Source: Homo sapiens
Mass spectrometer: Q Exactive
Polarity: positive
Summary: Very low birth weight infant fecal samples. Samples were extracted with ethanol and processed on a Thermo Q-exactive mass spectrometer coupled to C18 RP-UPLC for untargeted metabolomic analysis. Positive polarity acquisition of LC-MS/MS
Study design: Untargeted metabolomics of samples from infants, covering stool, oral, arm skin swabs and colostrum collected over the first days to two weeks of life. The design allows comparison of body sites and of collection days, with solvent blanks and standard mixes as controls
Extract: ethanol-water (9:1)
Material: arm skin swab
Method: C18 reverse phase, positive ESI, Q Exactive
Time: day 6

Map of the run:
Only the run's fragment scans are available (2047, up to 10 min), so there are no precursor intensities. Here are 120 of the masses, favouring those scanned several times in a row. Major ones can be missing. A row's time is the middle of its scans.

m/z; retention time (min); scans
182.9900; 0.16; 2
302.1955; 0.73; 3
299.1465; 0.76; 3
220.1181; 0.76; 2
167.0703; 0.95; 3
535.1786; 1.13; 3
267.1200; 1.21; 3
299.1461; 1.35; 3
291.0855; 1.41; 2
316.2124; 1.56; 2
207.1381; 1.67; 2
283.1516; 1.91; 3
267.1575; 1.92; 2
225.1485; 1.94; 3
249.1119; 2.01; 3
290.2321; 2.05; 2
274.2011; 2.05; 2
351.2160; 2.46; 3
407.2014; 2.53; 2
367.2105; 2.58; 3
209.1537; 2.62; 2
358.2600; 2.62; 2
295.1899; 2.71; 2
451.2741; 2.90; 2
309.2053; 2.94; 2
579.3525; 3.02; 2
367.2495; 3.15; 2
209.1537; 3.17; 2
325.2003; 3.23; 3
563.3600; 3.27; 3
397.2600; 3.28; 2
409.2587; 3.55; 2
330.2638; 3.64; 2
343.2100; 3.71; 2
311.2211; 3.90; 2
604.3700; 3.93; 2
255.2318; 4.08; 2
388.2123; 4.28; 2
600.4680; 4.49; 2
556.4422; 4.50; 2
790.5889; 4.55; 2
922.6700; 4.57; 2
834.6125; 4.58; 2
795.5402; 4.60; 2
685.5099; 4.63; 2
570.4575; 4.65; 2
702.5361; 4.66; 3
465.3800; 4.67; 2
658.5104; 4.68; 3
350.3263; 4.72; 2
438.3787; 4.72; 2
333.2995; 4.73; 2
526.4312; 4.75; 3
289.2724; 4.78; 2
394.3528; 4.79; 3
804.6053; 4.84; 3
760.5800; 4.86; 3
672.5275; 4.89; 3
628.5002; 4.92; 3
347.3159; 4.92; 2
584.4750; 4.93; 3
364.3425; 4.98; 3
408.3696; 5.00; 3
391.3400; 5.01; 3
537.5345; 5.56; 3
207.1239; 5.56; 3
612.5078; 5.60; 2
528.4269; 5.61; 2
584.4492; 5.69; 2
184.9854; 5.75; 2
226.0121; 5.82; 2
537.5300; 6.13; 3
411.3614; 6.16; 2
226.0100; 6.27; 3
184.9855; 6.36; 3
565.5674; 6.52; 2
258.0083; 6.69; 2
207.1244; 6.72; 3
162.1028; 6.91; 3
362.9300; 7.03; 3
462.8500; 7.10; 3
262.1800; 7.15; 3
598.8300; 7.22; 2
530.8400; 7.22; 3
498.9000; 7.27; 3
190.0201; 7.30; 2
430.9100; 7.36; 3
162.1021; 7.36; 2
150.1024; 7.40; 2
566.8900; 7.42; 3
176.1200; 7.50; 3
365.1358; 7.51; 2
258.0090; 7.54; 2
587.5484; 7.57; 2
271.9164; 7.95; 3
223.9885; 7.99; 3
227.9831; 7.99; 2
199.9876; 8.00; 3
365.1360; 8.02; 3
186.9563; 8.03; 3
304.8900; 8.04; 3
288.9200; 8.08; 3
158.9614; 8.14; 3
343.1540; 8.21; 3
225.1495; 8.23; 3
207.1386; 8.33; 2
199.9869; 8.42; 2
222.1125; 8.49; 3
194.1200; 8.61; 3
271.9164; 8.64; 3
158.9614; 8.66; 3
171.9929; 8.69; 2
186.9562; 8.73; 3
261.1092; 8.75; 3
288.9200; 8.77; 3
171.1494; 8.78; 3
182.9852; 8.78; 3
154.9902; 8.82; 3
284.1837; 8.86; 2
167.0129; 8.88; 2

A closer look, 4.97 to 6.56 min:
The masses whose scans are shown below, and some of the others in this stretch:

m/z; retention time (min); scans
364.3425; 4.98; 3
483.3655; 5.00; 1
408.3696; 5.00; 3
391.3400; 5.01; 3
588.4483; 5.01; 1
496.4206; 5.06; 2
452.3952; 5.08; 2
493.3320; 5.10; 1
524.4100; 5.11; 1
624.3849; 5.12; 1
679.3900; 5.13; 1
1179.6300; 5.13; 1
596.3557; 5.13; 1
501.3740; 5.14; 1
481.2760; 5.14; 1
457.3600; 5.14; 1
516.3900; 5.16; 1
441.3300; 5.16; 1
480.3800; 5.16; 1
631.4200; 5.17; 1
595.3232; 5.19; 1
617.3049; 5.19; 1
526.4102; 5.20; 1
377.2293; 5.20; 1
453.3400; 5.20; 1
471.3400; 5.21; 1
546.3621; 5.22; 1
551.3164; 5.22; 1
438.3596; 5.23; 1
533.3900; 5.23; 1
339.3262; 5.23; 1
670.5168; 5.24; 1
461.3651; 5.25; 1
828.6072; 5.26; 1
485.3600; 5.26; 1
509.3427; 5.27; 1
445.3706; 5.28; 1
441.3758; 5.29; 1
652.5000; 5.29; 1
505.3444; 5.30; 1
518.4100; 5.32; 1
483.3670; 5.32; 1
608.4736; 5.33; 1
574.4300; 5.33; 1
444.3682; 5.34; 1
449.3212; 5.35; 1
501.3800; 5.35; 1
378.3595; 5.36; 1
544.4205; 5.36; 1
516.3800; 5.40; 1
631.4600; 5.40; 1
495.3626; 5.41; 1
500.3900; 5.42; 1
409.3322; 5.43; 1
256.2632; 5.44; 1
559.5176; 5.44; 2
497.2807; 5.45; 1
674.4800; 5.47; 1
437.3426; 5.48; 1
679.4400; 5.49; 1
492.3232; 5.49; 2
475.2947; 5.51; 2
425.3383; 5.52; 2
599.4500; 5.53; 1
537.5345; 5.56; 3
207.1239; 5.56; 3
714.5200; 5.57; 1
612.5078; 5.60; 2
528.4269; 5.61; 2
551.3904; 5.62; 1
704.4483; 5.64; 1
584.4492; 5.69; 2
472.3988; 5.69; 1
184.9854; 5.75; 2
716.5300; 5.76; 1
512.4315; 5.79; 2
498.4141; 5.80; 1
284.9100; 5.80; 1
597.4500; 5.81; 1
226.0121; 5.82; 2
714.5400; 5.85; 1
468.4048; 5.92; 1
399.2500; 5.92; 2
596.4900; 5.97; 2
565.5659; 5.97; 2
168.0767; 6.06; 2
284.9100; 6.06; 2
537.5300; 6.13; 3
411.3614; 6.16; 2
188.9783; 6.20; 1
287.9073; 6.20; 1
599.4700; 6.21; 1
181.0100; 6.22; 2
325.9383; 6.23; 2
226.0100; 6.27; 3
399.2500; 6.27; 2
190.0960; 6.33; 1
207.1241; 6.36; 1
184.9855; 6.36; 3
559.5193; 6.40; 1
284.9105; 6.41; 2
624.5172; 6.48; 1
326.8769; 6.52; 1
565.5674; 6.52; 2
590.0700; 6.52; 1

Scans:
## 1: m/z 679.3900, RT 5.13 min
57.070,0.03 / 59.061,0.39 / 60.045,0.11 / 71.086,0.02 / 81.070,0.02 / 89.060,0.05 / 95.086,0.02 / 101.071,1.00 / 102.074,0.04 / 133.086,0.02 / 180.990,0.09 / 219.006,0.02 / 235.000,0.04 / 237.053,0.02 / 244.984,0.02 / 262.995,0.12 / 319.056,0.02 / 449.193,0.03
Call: Fragments with one fitting formula: 101.071 C4H9N2O+, 60.045 C2H6NO+, 59.061 C2H7N2+.

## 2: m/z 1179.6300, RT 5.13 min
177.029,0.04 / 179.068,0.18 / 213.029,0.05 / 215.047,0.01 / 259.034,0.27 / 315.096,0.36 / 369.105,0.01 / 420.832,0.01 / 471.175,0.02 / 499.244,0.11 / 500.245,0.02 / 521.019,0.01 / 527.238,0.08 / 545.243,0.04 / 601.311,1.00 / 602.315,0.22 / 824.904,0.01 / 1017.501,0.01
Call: Best ion formula, uncertain: C56H102NaO20P2+. Another ion of the same compound would help confirm this. Some main peaks are unassigned, so the spectrum may be mixed.

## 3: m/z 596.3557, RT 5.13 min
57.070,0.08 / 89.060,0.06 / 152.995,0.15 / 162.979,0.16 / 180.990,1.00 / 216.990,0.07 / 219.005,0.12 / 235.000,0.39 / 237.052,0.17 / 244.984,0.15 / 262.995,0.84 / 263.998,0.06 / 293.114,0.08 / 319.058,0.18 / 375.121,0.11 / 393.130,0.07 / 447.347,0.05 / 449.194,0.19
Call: C28H55NO10P+; most likely C28H51O10P as [M+NH4]+. No structure assigned. (p = 0.79).
Possible structures for C28H51O10P [M+NH4]+ (probability):
  CCCCOC(=O)CC(C(=O)OCCCC)P(=O)(OCCCC)C(CC(=O)OCCCC)C(=O)OCCCC (in silico): 16%
  other: 84%
Peak formulas, by exact mass:
  293.114 C12H22O6P+
  262.995 C8H8O8P+
  244.984 C8H6O7P+
  237.052 C8H14O6P+
  235.000 C7H8O7P+
  219.005 C7H8O6P+
  216.990 C7H6O6P+
  180.990 C4H6O6P+
  162.979 C4H4O5P+
  152.995 C3H6O5P+
  89.060 C4H9O2+
  57.070 C4H9+

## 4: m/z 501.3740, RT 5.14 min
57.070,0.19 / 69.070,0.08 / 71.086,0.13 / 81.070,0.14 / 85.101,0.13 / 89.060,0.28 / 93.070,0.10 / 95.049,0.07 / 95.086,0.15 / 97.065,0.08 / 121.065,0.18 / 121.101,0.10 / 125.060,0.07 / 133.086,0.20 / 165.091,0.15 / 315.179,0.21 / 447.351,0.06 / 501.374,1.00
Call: Best ion formula, uncertain: C28H53O7+.
Peak formulas, by exact mass:
  501.374 C28H53O7+ (precursor)
  447.351 C28H47O4+
  315.179 C16H27O6+
  165.091 C10H13O2+
  125.060 C7H9O2+
  121.065 C8H9O+
  97.065 C6H9O+
  95.086 C7H11+
  95.049 C6H7O+
  93.070 C7H9+
  85.101 C6H13+
  81.070 C6H9+
  71.086 C5H11+
  69.070 C5H9+
  57.070 C4H9+

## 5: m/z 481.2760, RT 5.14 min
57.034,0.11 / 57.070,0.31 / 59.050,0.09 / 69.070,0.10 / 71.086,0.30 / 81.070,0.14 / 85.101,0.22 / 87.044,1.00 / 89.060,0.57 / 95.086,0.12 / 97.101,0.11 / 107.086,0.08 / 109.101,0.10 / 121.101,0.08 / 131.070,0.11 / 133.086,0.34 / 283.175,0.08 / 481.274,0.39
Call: C24H42NaO8+; most likely C24H42O8 as [M+Na]+. No structure assigned. Another ion of the same compound would help confirm this. (p = 0.87).
Peak formulas, by exact mass:
  481.274 C24H42NaO8+ (precursor)
  283.175 C12H27O7+
  133.086 C6H13O3+
  131.070 C6H11O3+
  109.101 C8H13+
  107.086 C8H11+
  97.101 C7H13+
  95.086 C7H11+
  89.060 C4H9O2+
  87.044 C4H7O2+
  85.101 C6H13+
  81.070 C6H9+
  71.086 C5H11+
  69.070 C5H9+
  59.050 C3H7O+
  57.070 C4H9+
  57.034 C3H5O+

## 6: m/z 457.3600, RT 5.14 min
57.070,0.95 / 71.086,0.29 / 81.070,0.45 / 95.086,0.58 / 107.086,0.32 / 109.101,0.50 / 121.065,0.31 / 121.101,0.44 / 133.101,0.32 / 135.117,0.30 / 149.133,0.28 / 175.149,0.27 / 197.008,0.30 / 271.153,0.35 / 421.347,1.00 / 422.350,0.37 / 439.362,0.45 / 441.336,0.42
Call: Fragments with one fitting formula: 149.133 C11H17+, 135.117 C10H15+, 133.101 C10H13+, 109.101 C8H13+, 107.086 C8H11+, 95.086 C7H11+, 81.070 C6H9+, 71.086 C5H11+, 57.070 C4H9+.

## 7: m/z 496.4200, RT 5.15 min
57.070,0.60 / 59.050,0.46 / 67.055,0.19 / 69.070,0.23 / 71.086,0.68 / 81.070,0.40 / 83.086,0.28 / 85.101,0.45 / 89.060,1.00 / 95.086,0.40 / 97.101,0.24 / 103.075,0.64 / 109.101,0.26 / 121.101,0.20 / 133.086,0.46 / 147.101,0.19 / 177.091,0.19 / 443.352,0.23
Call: Best ion formula, uncertain: C26H58NO7+. (p = 0.52).
Possible structures for C26H54O7 [M+NH4]+ (probability):
  CCCCCCCCCCCCCOCCOCCOCCOCCOCCOCCOC: 22%
  3,6,9,12,15,18-Hexaoxadotriacontan-1-ol, CCCCCCCCCCCCCCOCCOCCOCCOCCOCCOCCO: 4%
  other: 74%
Peak formulas, by exact mass:
  177.091 C11H13O2+
  147.101 C7H15O3+
  109.101 C8H13+
  103.075 C5H11O2+
  97.101 C7H13+
  95.086 C7H11+
  85.101 C6H13+
  83.086 C6H11+
  81.070 C6H9+
  71.086 C5H11+
  69.070 C5H9+
  67.055 C5H7+
  59.050 C3H7O+
  57.070 C4H9+

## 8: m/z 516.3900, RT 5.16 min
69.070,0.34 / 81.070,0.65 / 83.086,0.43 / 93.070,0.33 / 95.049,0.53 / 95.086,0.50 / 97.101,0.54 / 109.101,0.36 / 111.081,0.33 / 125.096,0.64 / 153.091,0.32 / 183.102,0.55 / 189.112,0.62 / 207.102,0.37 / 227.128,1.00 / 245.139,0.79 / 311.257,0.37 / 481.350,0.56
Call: Best ion formula, uncertain: C28H54NO7+.
Peak formulas, by exact mass:
  481.350 C28H49O6+
  311.257 C19H35O3+
  245.139 C12H21O5+
  227.128 C12H19O4+
  207.102 C12H15O3+
  189.112 C9H17O4+
  183.102 C10H15O3+
  153.091 C9H13O2+
  111.081 C7H11O+
  109.101 C8H13+
  97.101 C7H13+
  95.086 C7H11+
  95.049 C6H7O+
  93.070 C7H9+
  83.086 C6H11+
  81.070 C6H9+
  69.070 C5H9+

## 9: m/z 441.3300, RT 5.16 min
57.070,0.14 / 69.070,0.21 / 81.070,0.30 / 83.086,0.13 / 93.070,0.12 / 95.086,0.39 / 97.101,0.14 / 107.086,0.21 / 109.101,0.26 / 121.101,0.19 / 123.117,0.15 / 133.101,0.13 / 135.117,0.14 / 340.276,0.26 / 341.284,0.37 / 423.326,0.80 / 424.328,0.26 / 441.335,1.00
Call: Fragments with one fitting formula: 135.117 C10H15+, 123.117 C9H15+, 109.101 C8H13+, 107.086 C8H11+, 97.101 C7H13+, 95.086 C7H11+, 93.070 C7H9+, 83.086 C6H11+, 81.070 C6H9+, 69.070 C5H9+, 57.070 C4H9+. Formula candidates: C24H45N2O5+ 0.11.

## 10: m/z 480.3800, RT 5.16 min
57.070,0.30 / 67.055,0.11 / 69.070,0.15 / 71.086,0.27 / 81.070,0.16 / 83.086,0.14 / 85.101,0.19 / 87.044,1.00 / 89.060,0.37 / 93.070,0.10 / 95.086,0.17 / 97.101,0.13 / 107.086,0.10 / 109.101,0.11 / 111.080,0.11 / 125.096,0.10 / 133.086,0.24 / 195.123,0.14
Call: Fragments with one fitting formula: 109.101 C8H13+, 107.086 C8H11+, 97.101 C7H13+, 95.086 C7H11+, 93.070 C7H9+, 89.060 C4H9O2+, 87.044 C4H7O2+, 85.101 C6H13+, 83.086 C6H11+, 81.070 C6H9+, 71.086 C5H11+, 69.070 C5H9+, 67.055 C5H7+, 57.070 C4H9+. Possible markers: 89.060 (polyethylene glycol unit).

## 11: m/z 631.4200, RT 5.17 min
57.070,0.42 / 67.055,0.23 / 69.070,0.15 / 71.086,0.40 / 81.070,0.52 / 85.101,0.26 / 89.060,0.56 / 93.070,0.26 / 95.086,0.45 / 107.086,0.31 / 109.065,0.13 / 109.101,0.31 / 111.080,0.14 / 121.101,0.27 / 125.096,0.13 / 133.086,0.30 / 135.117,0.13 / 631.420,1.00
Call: Fragments with one fitting formula: 135.117 C10H15+, 109.101 C8H13+, 107.086 C8H11+, 95.086 C7H11+, 93.070 C7H9+, 89.060 C4H9O2+, 85.101 C6H13+, 81.070 C6H9+, 71.086 C5H11+, 69.070 C5H9+, 67.055 C5H7+, 57.070 C4H9+. Possible markers: 89.060 (polyethylene glycol unit). Formula candidates: C37H59O8+ 0.14.

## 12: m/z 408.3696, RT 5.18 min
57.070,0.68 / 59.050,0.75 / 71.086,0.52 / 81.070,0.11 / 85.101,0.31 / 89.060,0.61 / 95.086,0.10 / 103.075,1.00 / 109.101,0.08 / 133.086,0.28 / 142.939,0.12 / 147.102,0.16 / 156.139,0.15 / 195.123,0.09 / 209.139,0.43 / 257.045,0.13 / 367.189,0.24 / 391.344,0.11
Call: Tentatively 1-[2-[2-[2-(2-methoxyethoxy)ethoxy]ethoxy]ethoxy]tridecane, CCCCCCCCCCCCCOCCOCCOCCOCCOC or a related isomer (C22H46O5, [M+NH4]+). (p = 0.70).
Peak formulas, by exact mass:
  391.344 C22H47O5+
  209.139 C9H21O5+
  195.123 C8H19O5+
  156.139 C9H18NO+
  147.102 C7H15O3+
  109.101 C8H13+
  103.075 C5H11O2+
  95.086 C7H11+
  85.101 C6H13+
  81.070 C6H9+
  71.086 C5H11+
  59.050 C3H7O+
  57.070 C4H9+

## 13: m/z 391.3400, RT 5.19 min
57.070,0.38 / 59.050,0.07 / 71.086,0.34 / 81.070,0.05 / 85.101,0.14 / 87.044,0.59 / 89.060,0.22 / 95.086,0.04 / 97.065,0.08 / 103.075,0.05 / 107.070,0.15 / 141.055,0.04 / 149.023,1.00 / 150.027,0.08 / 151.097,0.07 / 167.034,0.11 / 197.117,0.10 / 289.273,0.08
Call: Appears at about the same time as scan 12, and the two masses fit one molecule, C22H46O5, as [M+NH4]+ there and [M+H]+ here. So this ion is probably C22H47O5+.
Possible structures for C22H46O5 [M+H]+ (probability):
  2-[2-[2-(2-tetradecoxyethoxy)ethoxy]ethoxy]ethanol, CCCCCCCCCCCCCCOCCOCCOCCOCCO: 46%
  other: 54%
Peak formulas, by exact mass:
  289.273 C17H37O3+
  151.097 C6H15O4+
  107.070 C4H11O3+
  103.075 C5H11O2+
  97.065 C6H9O+
  95.086 C7H11+
  87.044 C4H7O2+
  85.101 C6H13+
  81.070 C6H9+
  71.086 C5H11+
  59.050 C3H7O+
  57.070 C4H9+

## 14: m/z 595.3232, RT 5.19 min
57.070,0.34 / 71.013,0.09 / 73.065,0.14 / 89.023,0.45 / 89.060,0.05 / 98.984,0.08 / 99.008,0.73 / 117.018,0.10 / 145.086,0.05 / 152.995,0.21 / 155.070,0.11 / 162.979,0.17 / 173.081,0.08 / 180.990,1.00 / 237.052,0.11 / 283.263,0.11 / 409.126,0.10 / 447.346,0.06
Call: Best ion formula, uncertain: C28H52O11P+. (p = 0.65).
Peak formulas, by exact mass:
  409.126 C16H26O10P+
  283.263 C18H35O2+
  237.052 C8H14O6P+
  180.990 C4H6O6P+
  173.081 C8H13O4+
  162.979 C4H4O5P+
  155.070 C8H11O3+
  152.995 C3H6O5P+
  145.086 C7H13O3+
  117.018 C4H5O4+
  99.008 C4H3O3+
  98.984 H4O4P+
  89.060 C4H9O2+
  89.023 C3H5O3+
  73.065 C4H9O+
  71.013 C3H3O2+
  57.070 C4H9+

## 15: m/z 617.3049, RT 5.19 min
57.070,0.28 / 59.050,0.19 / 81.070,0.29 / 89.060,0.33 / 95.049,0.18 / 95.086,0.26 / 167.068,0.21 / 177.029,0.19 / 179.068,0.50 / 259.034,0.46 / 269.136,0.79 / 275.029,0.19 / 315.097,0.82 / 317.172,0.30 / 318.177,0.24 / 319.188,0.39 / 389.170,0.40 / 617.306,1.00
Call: Fragments with one fitting formula: 95.086 C7H11+, 89.060 C4H9O2+, 81.070 C6H9+, 59.050 C3H7O+, 57.070 C4H9+. Possible markers: 89.060 (polyethylene glycol unit).

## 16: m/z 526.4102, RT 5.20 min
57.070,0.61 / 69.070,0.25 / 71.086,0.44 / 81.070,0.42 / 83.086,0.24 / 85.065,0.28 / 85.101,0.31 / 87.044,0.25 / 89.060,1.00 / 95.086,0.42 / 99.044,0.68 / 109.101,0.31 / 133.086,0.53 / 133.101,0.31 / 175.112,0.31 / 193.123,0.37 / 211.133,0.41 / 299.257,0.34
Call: C30H56NO6+; most likely C30H52O6 as [M+NH4]+. No structure assigned. This scan alone may not settle the call. (p = 0.84).
Peak formulas, by exact mass:
  299.257 C18H35O3+
  211.133 C12H19O3+
  193.123 C12H17O2+
  175.112 C12H15O+
  133.101 C10H13+
  109.101 C8H13+
  99.044 C5H7O2+
  95.086 C7H11+
  87.044 C4H7O2+
  85.101 C6H13+
  85.065 C5H9O+
  83.086 C6H11+
  81.070 C6H9+
  71.086 C5H11+
  69.070 C5H9+
  57.070 C4H9+

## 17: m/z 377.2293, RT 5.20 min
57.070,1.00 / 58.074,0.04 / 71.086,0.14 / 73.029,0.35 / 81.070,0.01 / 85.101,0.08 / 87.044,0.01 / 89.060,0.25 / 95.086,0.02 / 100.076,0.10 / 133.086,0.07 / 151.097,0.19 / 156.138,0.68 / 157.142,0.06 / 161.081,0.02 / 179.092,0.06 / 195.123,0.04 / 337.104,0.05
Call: Fragments with one fitting formula: 89.060 C4H9O2+, 85.101 C6H13+, 73.029 C3H5O2+, 71.086 C5H11+, 57.070 C4H9+. Possible markers: 89.060 (polyethylene glycol unit). Formula candidates: C17H33N2O7+ 0.13.

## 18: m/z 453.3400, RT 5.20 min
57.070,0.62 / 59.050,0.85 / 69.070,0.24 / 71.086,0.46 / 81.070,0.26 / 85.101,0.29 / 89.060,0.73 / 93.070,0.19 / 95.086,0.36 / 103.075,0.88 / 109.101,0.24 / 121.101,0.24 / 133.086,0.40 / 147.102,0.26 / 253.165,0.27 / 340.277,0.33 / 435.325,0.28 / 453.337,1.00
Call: Best ion formula, uncertain: C30H45O3+. This scan alone may not settle the call. (p = 0.81).
Peak formulas, by exact mass:
  453.337 C30H45O3+ (precursor)
  435.325 C30H43O2+
  147.102 C7H15O3+
  109.101 C8H13+
  103.075 C5H11O2+
  95.086 C7H11+
  93.070 C7H9+
  85.101 C6H13+
  81.070 C6H9+
  71.086 C5H11+
  69.070 C5H9+
  59.050 C3H7O+
  57.070 C4H9+

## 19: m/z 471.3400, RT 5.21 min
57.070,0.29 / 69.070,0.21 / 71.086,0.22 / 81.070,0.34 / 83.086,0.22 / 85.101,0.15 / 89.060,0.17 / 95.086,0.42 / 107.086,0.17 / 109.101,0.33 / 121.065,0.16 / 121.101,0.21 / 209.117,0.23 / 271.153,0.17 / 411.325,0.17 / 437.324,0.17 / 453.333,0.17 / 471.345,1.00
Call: Mass differences fit H2O to 453.333. Fragments with one fitting formula: 109.101 C8H13+, 107.086 C8H11+, 95.086 C7H11+, 89.060 C4H9O2+, 85.101 C6H13+, 83.086 C6H11+, 81.070 C6H9+, 71.086 C5H11+, 69.070 C5H9+, 57.070 C4H9+. Possible markers: 89.060 (polyethylene glycol unit). Formula candidates: C25H47N2O6+ 0.33.

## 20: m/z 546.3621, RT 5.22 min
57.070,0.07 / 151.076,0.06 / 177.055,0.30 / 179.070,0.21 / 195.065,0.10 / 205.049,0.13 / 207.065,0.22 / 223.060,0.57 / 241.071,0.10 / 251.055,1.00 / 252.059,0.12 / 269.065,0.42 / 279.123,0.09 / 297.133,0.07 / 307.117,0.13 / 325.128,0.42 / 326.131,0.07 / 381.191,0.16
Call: C28H52NO9+; most likely C28H48O9 as [M+NH4]+. No structure assigned. (p = 0.88).
Peak formulas, by exact mass:
  297.133 C15H21O6+
  279.123 C15H19O5+
  269.065 C12H13O7+
  251.055 C12H11O6+
  241.071 C11H13O6+
  223.060 C11H11O5+
  207.065 C11H11O4+
  205.049 C11H9O4+
  195.065 C10H11O4+
  179.070 C10H11O3+
  177.055 C10H9O3+
  151.076 C9H11O2+
  57.070 C4H9+

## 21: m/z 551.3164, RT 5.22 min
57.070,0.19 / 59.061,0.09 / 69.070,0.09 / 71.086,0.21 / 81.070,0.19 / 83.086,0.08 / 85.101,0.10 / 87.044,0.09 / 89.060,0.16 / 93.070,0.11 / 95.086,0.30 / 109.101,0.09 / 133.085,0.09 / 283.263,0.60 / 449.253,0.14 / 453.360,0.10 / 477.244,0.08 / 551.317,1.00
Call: Appears at about the same time as scan 20, and together they fit one molecule, C28H48O9, as [M+NH4]+ there and [M+Na]+ here. The ion is then C28H48NaO9+.
Peak formulas, by exact mass:
  551.317 C28H48NaO9+ (precursor)
  477.244 C24H38NaO8+
  283.263 C18H35O2+
  133.085 C6H13O3+
  109.101 C8H13+
  95.086 C7H11+
  93.070 C7H9+
  89.060 C4H9O2+
  87.044 C4H7O2+
  85.101 C6H13+
  83.086 C6H11+
  81.070 C6H9+
  71.086 C5H11+
  69.070 C5H9+
  57.070 C4H9+

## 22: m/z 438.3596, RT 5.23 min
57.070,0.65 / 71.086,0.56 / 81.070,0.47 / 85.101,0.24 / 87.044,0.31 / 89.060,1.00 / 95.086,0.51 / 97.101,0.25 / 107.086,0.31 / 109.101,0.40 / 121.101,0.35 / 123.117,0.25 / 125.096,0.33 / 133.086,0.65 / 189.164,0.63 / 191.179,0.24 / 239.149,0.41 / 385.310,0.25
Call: C26H48NO4+; most likely C26H44O4 as [M+NH4]+. No structure assigned. This scan alone may not settle the call. (p = 0.91).
Peak formulas, by exact mass:
  385.310 C26H41O2+
  191.179 C14H23+
  189.164 C14H21+
  123.117 C9H15+
  109.101 C8H13+
  107.086 C8H11+
  97.101 C7H13+
  95.086 C7H11+
  87.044 C4H7O2+
  85.101 C6H13+
  81.070 C6H9+
  71.086 C5H11+
  57.070 C4H9+

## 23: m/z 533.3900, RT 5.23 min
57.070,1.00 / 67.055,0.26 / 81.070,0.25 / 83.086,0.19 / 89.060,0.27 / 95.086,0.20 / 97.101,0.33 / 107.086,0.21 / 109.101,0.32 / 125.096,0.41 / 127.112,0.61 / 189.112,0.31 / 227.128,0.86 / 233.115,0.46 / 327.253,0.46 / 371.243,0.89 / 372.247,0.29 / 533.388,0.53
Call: Best ion formula, uncertain: C28H54NO8+.

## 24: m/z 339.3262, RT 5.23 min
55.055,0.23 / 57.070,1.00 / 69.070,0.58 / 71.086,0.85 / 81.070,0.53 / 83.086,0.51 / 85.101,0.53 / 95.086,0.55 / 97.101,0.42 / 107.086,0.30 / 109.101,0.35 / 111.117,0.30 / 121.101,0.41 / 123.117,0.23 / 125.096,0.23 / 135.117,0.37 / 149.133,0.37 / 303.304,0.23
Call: C22H43O2+; most likely C22H44O3 as [M+H-H2O]+. No structure assigned. (p = 0.83).
Peak formulas, by exact mass:
  303.304 C22H39+
  149.133 C11H17+
  135.117 C10H15+
  123.117 C9H15+
  111.117 C8H15+
  109.101 C8H13+
  107.086 C8H11+
  97.101 C7H13+
  95.086 C7H11+
  85.101 C6H13+
  83.086 C6H11+
  81.070 C6H9+
  71.086 C5H11+
  69.070 C5H9+
  57.070 C4H9+
  55.055 C4H7+

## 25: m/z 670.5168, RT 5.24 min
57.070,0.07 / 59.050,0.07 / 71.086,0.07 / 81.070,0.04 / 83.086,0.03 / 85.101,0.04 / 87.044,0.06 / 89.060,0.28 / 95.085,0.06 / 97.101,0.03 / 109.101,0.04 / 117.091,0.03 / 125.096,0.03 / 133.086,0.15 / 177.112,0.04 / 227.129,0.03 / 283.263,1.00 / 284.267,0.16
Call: Fragments with one fitting formula: 95.085 C7H11+, 89.060 C4H9O2+, 87.044 C4H7O2+, 71.086 C5H11+, 59.050 C3H7O+, 57.070 C4H9+. Possible markers: 89.060 (polyethylene glycol unit).

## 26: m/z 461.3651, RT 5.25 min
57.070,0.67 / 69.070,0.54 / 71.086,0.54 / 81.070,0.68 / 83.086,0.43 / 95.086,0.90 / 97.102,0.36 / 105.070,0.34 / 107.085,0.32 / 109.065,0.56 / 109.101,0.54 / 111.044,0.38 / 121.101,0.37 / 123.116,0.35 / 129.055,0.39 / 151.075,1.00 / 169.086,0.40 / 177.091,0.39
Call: Ion formula C29H49O4+; adduct and structure open. This scan alone may not settle the call. (p = 0.91).
Peak formulas, by exact mass:
  177.091 C11H13O2+
  169.086 C9H13O3+
  151.075 C9H11O2+
  129.055 C6H9O3+
  123.116 C9H15+
  111.044 C6H7O2+
  109.101 C8H13+
  109.065 C7H9O+
  107.085 C8H11+
  105.070 C8H9+
  97.102 C7H13+
  95.086 C7H11+
  83.086 C6H11+
  81.070 C6H9+
  71.086 C5H11+
  69.070 C5H9+
  57.070 C4H9+

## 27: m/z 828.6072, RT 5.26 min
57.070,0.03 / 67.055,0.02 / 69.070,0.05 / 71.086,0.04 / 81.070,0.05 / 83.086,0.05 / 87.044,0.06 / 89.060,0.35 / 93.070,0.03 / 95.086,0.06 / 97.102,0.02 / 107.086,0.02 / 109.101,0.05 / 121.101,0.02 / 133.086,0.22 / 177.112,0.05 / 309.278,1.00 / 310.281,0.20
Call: Tentatively CCCCCCCCC=CCCCCCCCC(=O)OCCOCCOCCOCCOCCOCCOCCOCCOCCOCCOCCOCCO or a related isomer (C42H82O14, [M+NH4]+). (p = 0.69).
Peak formulas, by exact mass:
  309.278 C20H37O2+
  177.112 C8H17O4+
  133.086 C6H13O3+
  109.101 C8H13+
  95.086 C7H11+
  89.060 C4H9O2+
  87.044 C4H7O2+
  83.086 C6H11+
  81.070 C6H9+
  69.070 C5H9+

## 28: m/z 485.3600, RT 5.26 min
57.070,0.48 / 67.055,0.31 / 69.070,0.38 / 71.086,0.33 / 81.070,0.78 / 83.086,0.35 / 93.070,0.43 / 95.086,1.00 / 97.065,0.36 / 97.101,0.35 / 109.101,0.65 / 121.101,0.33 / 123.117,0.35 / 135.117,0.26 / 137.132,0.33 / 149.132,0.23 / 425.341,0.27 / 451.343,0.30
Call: Best ion formula, uncertain: C31H49O4+. (p = 0.60).
Peak formulas, by exact mass:
  425.341 C29H45O2+
  149.132 C11H17+
  137.132 C10H17+
  135.117 C10H15+
  123.117 C9H15+
  109.101 C8H13+
  97.101 C7H13+
  97.065 C6H9O+
  95.086 C7H11+
  93.070 C7H9+
  83.086 C6H11+
  81.070 C6H9+
  71.086 C5H11+
  69.070 C5H9+
  67.055 C5H7+
  57.070 C4H9+

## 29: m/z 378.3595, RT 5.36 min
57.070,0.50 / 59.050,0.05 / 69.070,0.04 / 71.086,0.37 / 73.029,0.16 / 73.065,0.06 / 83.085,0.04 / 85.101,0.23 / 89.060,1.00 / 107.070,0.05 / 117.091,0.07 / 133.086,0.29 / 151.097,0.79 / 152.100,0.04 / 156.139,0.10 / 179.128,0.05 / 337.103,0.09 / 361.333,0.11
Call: Tentatively 2-[2-(2-pentadecoxyethoxy)ethoxy]ethanol, CCCCCCCCCCCCCCCOCCOCCOCCO or a related isomer (C21H44O4, [M+NH4]+). This scan alone may not settle the call. (p = 0.64).
Peak formulas, by exact mass:
  361.333 C21H45O4+
  179.128 C8H19O4+
  156.139 C9H18NO+
  151.097 C6H15O4+
  117.091 C6H13O2+
  107.070 C4H11O3+
  85.101 C6H13+
  83.085 C6H11+
  73.065 C4H9O+
  73.029 C3H5O2+
  71.086 C5H11+
  59.050 C3H7O+
  57.070 C4H9+

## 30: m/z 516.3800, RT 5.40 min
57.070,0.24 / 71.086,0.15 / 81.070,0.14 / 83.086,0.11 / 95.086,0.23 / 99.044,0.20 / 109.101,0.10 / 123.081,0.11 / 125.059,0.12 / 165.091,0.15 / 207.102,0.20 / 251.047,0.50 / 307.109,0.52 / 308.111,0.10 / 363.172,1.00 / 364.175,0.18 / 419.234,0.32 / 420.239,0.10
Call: Fragments with one fitting formula: 109.101 C8H13+, 95.086 C7H11+, 83.086 C6H11+, 81.070 C6H9+, 71.086 C5H11+, 57.070 C4H9+.

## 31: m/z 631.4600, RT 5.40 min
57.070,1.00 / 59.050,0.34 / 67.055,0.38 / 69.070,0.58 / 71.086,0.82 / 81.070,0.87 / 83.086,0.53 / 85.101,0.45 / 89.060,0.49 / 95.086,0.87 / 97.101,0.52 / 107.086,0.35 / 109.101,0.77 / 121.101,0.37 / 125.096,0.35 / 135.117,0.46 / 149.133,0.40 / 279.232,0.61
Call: Fragments with one fitting formula: 149.133 C11H17+, 135.117 C10H15+, 109.101 C8H13+, 107.086 C8H11+, 97.101 C7H13+, 95.086 C7H11+, 89.060 C4H9O2+, 85.101 C6H13+, 83.086 C6H11+, 81.070 C6H9+, 71.086 C5H11+, 69.070 C5H9+, 67.055 C5H7+, 59.050 C3H7O+, 57.070 C4H9+. Possible markers: 89.060 (polyethylene glycol unit).

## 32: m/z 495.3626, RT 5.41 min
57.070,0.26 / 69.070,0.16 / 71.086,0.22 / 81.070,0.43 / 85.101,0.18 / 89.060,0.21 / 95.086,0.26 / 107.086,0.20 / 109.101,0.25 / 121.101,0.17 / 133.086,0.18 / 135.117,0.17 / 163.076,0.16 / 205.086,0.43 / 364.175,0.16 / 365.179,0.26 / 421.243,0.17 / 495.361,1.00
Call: Best ion formula, uncertain: C27H52NaO6+.
Peak formulas, by exact mass:
  495.361 C27H52NaO6+ (precursor)
  163.076 C10H11O2+
  135.117 C10H15+
  109.101 C8H13+
  107.086 C8H11+
  95.086 C7H11+
  85.101 C6H13+
  81.070 C6H9+
  71.086 C5H11+
  69.070 C5H9+
  57.070 C4H9+

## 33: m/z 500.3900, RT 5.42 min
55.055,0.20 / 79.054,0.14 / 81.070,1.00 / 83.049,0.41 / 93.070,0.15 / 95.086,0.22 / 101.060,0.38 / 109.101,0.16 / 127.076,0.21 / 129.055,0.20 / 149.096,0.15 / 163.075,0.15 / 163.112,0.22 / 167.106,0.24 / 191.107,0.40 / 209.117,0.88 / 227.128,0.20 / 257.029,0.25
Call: Best ion formula, uncertain: C28H54NO6+. This scan alone may not settle the call. (p = 0.72).
Peak formulas, by exact mass:
  227.128 C12H19O4+
  209.117 C12H17O3+
  191.107 C12H15O2+
  167.106 C10H15O2+
  163.112 C11H15O+
  163.075 C10H11O2+
  149.096 C10H13O+
  129.055 C6H9O3+
  127.076 C7H11O2+
  109.101 C8H13+
  101.060 C5H9O2+
  95.086 C7H11+
  93.070 C7H9+
  83.049 C5H7O+
  81.070 C6H9+
  79.054 C6H7+
  55.055 C4H7+

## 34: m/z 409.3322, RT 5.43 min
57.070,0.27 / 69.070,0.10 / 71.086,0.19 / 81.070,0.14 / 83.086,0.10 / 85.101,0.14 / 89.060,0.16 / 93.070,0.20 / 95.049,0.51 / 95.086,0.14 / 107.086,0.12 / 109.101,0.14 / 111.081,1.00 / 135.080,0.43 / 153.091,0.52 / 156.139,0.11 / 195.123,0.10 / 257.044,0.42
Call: C25H45O4+; most likely C25H44O4 as [M+H]+. No structure assigned. (p = 0.76).
Peak formulas, by exact mass:
  153.091 C9H13O2+
  135.080 C9H11O+
  111.081 C7H11O+
  109.101 C8H13+
  107.086 C8H11+
  95.086 C7H11+
  95.049 C6H7O+
  93.070 C7H9+
  85.101 C6H13+
  83.086 C6H11+
  81.070 C6H9+
  71.086 C5H11+
  69.070 C5H9+
  57.070 C4H9+

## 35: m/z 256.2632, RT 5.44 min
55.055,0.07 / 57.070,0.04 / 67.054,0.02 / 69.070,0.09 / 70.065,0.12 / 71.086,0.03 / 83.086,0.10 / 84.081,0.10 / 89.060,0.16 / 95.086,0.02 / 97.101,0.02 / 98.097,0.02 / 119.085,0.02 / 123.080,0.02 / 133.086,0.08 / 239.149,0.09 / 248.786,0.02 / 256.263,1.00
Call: Best ion formula, uncertain: C16H34NO+. (p = 0.79).
Peak formulas, by exact mass:
  256.263 C16H34NO+ (precursor)
  98.097 C6H12N+
  97.101 C7H13+
  95.086 C7H11+
  84.081 C5H10N+
  83.086 C6H11+
  71.086 C5H11+
  70.065 C4H8N+
  69.070 C5H9+
  67.054 C5H7+
  57.070 C4H9+
  55.055 C4H7+

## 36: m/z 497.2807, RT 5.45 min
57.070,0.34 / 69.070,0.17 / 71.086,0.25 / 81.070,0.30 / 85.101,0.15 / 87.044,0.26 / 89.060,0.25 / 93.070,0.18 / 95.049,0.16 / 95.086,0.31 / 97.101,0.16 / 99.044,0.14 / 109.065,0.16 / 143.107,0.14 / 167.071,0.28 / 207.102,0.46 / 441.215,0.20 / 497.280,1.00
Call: C28H43NaO4P+; most likely C28H43O4P as [M+Na]+. No structure assigned. Another ion of the same compound would help confirm this. (p = 0.80).
Peak formulas, by exact mass:
  497.280 C28H43NaO4P+ (precursor)
  441.215 C24H35NaO4P+
  109.065 C7H9O+
  97.101 C7H13+
  95.086 C7H11+
  95.049 C6H7O+
  93.070 C7H9+
  85.101 C6H13+
  81.070 C6H9+
  71.086 C5H11+
  69.070 C5H9+
  57.070 C4H9+

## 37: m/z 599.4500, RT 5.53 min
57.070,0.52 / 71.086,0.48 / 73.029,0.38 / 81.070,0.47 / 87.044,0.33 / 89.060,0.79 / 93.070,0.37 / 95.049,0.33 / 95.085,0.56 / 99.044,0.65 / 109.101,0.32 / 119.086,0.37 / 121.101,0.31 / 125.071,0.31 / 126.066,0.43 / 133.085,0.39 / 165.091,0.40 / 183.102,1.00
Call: Fragments with one fitting formula: 119.086 C9H11+, 109.101 C8H13+, 95.085 C7H11+, 93.070 C7H9+, 89.060 C4H9O2+, 87.044 C4H7O2+, 81.070 C6H9+, 73.029 C3H5O2+, 71.086 C5H11+, 57.070 C4H9+. Possible markers: 89.060 (polyethylene glycol unit). Formula candidates: C34H63O8+ 0.35.

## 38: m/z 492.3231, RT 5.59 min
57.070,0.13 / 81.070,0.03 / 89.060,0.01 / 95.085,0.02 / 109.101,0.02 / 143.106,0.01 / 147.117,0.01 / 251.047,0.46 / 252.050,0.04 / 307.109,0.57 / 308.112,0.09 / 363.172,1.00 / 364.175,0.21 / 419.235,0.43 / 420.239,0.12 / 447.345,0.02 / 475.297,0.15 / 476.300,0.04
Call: Appears at about the same time as scan 36, and the two masses fit one molecule, C28H43O4P, as [M+Na]+ there and [M+NH4]+ here. [M+NH4]+ of C28H43O4P; best candidate, uncertain: bis(2,4-ditert-butylphenyl) hydrogen phosphate, CC(C)(C)c1ccc(OP(=O)(O)Oc2ccc(C(C)(C)C)cc2C(C)(C)C)c(C(C)(C)C)c1. (p = 0.64).
Possible structures for C28H43O4P [M+NH4]+ (probability):
  bis(2,4-ditert-butylphenyl) hydrogen phosphate, CC(C)(C)c1ccc(OP(=O)(O)Oc2ccc(C(C)(C)C)cc2C(C)(C)C)c(C(C)(C)C)c1: 64%
  bis(2,6-ditert-butylphenyl) hydrogen phosphate, CC(C)(C)c1cccc(C(C)(C)C)c1OP(=O)(O)Oc1c(C(C)(C)C)cccc1C(C)(C)C: 4%
  bis(3,5-ditert-butylphenyl) hydrogen phosphate, CC(C)(C)c1cc(OP(=O)(O)Oc2cc(C(C)(C)C)cc(C(C)(C)C)c2)cc(C(C)(C)C)c1: 3%
  other: 29%
Peak formulas, by exact mass:
  475.297 C28H44O4P+
  419.235 C24H36O4P+
  363.172 C20H28O4P+
  307.109 C16H20O4P+
  251.047 C12H12O4P+
  57.070 C4H9+

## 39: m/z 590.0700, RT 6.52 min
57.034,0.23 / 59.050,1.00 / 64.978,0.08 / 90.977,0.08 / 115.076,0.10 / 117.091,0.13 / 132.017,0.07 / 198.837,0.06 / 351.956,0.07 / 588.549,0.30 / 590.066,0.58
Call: Fragments with one fitting formula: 59.050 C3H7O+, 57.034 C3H5O+.

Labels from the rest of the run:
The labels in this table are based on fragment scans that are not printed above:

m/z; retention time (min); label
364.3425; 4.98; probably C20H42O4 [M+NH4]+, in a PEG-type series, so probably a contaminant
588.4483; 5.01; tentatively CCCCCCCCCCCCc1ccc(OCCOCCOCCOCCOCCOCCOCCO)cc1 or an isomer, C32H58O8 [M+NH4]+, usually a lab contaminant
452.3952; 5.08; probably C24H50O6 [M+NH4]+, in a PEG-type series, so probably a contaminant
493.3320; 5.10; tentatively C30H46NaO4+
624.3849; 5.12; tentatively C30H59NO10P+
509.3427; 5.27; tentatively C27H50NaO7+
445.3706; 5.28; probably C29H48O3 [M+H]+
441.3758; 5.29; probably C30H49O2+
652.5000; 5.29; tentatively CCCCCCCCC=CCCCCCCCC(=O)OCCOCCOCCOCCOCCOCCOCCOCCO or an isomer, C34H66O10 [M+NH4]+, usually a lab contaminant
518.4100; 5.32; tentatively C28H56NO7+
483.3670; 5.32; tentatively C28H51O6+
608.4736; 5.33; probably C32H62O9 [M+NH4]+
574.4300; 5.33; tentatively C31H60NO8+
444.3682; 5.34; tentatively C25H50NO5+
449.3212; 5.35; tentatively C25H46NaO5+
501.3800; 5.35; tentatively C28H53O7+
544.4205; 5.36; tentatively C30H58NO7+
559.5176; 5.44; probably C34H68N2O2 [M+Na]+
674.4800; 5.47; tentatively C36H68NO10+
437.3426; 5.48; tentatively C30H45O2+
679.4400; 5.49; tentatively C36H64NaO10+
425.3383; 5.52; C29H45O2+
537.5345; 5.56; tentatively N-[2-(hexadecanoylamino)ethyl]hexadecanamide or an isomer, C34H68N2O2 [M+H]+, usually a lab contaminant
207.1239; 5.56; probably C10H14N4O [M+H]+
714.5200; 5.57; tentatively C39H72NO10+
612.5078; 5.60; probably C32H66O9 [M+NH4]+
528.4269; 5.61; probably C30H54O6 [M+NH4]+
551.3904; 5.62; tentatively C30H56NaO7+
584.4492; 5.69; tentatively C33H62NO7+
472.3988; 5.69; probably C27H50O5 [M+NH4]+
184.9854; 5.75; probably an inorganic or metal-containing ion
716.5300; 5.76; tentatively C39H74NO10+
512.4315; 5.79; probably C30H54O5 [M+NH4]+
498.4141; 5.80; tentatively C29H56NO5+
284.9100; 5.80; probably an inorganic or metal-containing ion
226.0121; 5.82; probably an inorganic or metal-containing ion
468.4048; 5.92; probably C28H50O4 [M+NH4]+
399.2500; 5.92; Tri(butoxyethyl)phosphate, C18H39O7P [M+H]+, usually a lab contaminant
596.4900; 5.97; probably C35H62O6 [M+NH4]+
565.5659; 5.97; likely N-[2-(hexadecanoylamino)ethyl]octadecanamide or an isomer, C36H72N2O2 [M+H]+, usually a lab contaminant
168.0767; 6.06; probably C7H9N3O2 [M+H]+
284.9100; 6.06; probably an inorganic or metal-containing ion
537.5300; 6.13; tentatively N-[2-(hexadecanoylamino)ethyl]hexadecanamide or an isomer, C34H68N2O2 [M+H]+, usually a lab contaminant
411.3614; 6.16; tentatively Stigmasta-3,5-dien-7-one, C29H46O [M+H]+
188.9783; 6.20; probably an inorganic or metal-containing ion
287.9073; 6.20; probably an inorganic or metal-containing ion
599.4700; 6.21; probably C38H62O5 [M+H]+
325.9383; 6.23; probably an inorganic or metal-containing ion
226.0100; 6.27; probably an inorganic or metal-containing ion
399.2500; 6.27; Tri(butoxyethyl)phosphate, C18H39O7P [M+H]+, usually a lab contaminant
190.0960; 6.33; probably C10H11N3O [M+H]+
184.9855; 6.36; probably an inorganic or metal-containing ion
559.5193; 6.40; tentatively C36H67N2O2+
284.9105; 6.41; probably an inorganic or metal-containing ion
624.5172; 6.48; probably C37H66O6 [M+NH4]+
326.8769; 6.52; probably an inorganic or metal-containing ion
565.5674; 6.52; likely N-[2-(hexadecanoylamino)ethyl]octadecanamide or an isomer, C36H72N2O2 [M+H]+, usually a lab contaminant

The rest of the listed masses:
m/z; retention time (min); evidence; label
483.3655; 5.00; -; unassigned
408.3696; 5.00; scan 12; tentatively 1-[2-[2-[2-(2-methoxyethoxy)ethoxy]ethoxy]ethoxy]tridecane or an isomer, C22H46O5 [M+NH4]+, usually a lab contaminant
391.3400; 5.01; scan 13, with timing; probably [M+H]+ of the molecule that gives 408.3696 (C22H46O5), usually a lab contaminant
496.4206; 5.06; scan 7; tentatively C26H58NO7+, in a PEG-type series, so probably a contaminant
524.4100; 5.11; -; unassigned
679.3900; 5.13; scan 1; unassigned
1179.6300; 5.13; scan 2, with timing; probably [2M+Na]+ of the molecule that gives 596.3557 (C28H51O10P)
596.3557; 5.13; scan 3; probably C28H51O10P [M+NH4]+
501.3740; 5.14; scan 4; tentatively C28H53O7+
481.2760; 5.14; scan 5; probably C24H42O8 [M+Na]+
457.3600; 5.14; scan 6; unassigned
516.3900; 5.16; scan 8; tentatively C28H54NO7+
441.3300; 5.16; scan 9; unassigned
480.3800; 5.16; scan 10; unassigned
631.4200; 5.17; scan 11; unassigned
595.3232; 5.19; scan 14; tentatively C28H52O11P+
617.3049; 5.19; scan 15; unassigned
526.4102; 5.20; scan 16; probably C30H52O6 [M+NH4]+
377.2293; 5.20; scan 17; unassigned
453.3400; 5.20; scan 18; tentatively C30H45O3+
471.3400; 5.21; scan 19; unassigned
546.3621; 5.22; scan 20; probably C28H48O9 [M+NH4]+
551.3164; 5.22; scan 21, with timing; probably [M+Na]+ of the molecule that gives 546.3621 (C28H48O9)
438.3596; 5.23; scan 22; probably C26H44O4 [M+NH4]+
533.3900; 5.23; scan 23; perhaps an isotope peak of C28H54NO8+
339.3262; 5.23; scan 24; probably C22H44O3 [M+H-H2O]+
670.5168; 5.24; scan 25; unassigned
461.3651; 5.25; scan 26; probably C29H49O4+
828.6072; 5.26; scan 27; tentatively CCCCCCCCC=CCCCCCCCC(=O)OCCOCCOCCOCCOCCOCCOCCOCCOCCOCCOCCOCCO or an isomer, C42H82O14 [M+NH4]+, usually a lab contaminant
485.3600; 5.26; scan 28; tentatively C31H49O4+
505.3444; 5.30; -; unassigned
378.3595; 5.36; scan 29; tentatively 2-[2-(2-pentadecoxyethoxy)ethoxy]ethanol or an isomer, C21H44O4 [M+NH4]+, usually a lab contaminant
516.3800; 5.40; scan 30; unassigned
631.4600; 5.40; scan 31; unassigned
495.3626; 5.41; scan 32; tentatively C27H52NaO6+
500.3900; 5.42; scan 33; tentatively C28H54NO6+
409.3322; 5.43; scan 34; probably C25H44O4 [M+H]+
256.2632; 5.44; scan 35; tentatively C16H34NO+
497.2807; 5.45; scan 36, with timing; probably [M+Na]+ of the molecule that gives 492.3232 (C28H43O4P), usually a lab contaminant
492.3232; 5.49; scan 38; tentatively bis(2,4-ditert-butylphenyl) hydrogen phosphate, C28H43O4P [M+NH4]+, usually a lab contaminant
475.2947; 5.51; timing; probably [M+H]+ of the molecule that gives 492.3232 (C28H43O4P), usually a lab contaminant
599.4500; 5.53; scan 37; unassigned
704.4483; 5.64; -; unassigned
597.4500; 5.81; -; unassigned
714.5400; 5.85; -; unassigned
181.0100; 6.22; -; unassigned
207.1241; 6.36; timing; probably [M+NH4]+ of the molecule that gives 190.0960 (C10H11N3O)
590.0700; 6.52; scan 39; unassigned

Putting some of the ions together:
- At 5.00 min, 2 masses probably come from one molecule, tentatively 1-[2-[2-[2-(2-methoxyethoxy)ethoxy]ethoxy]ethoxy]tridecane or an isomer (C22H46O5), usually a lab contaminant: 408.3696 [M+NH4]+ and 391.3400 [M+H]+.
- At 5.13 min, 2 masses probably come from one molecule, C28H51O10P: 596.3557 [M+NH4]+ and 1179.6300 [2M+Na]+.
- At 5.22 min, 2 masses probably come from one molecule, C28H48O9: 546.3621 [M+NH4]+ and 551.3164 [M+Na]+.
- At 5.49 min, 3 masses probably come from one molecule, tentatively bis(2,4-ditert-butylphenyl) hydrogen phosphate (C28H43O4P), usually a lab contaminant: 492.3232 [M+NH4]+, 475.2947 [M+H]+ and 497.2807 [M+Na]+.
- At 6.33 min, 2 masses probably come from one molecule, C10H11N3O: 190.0960 [M+H]+ and 207.1241 [M+NH4]+.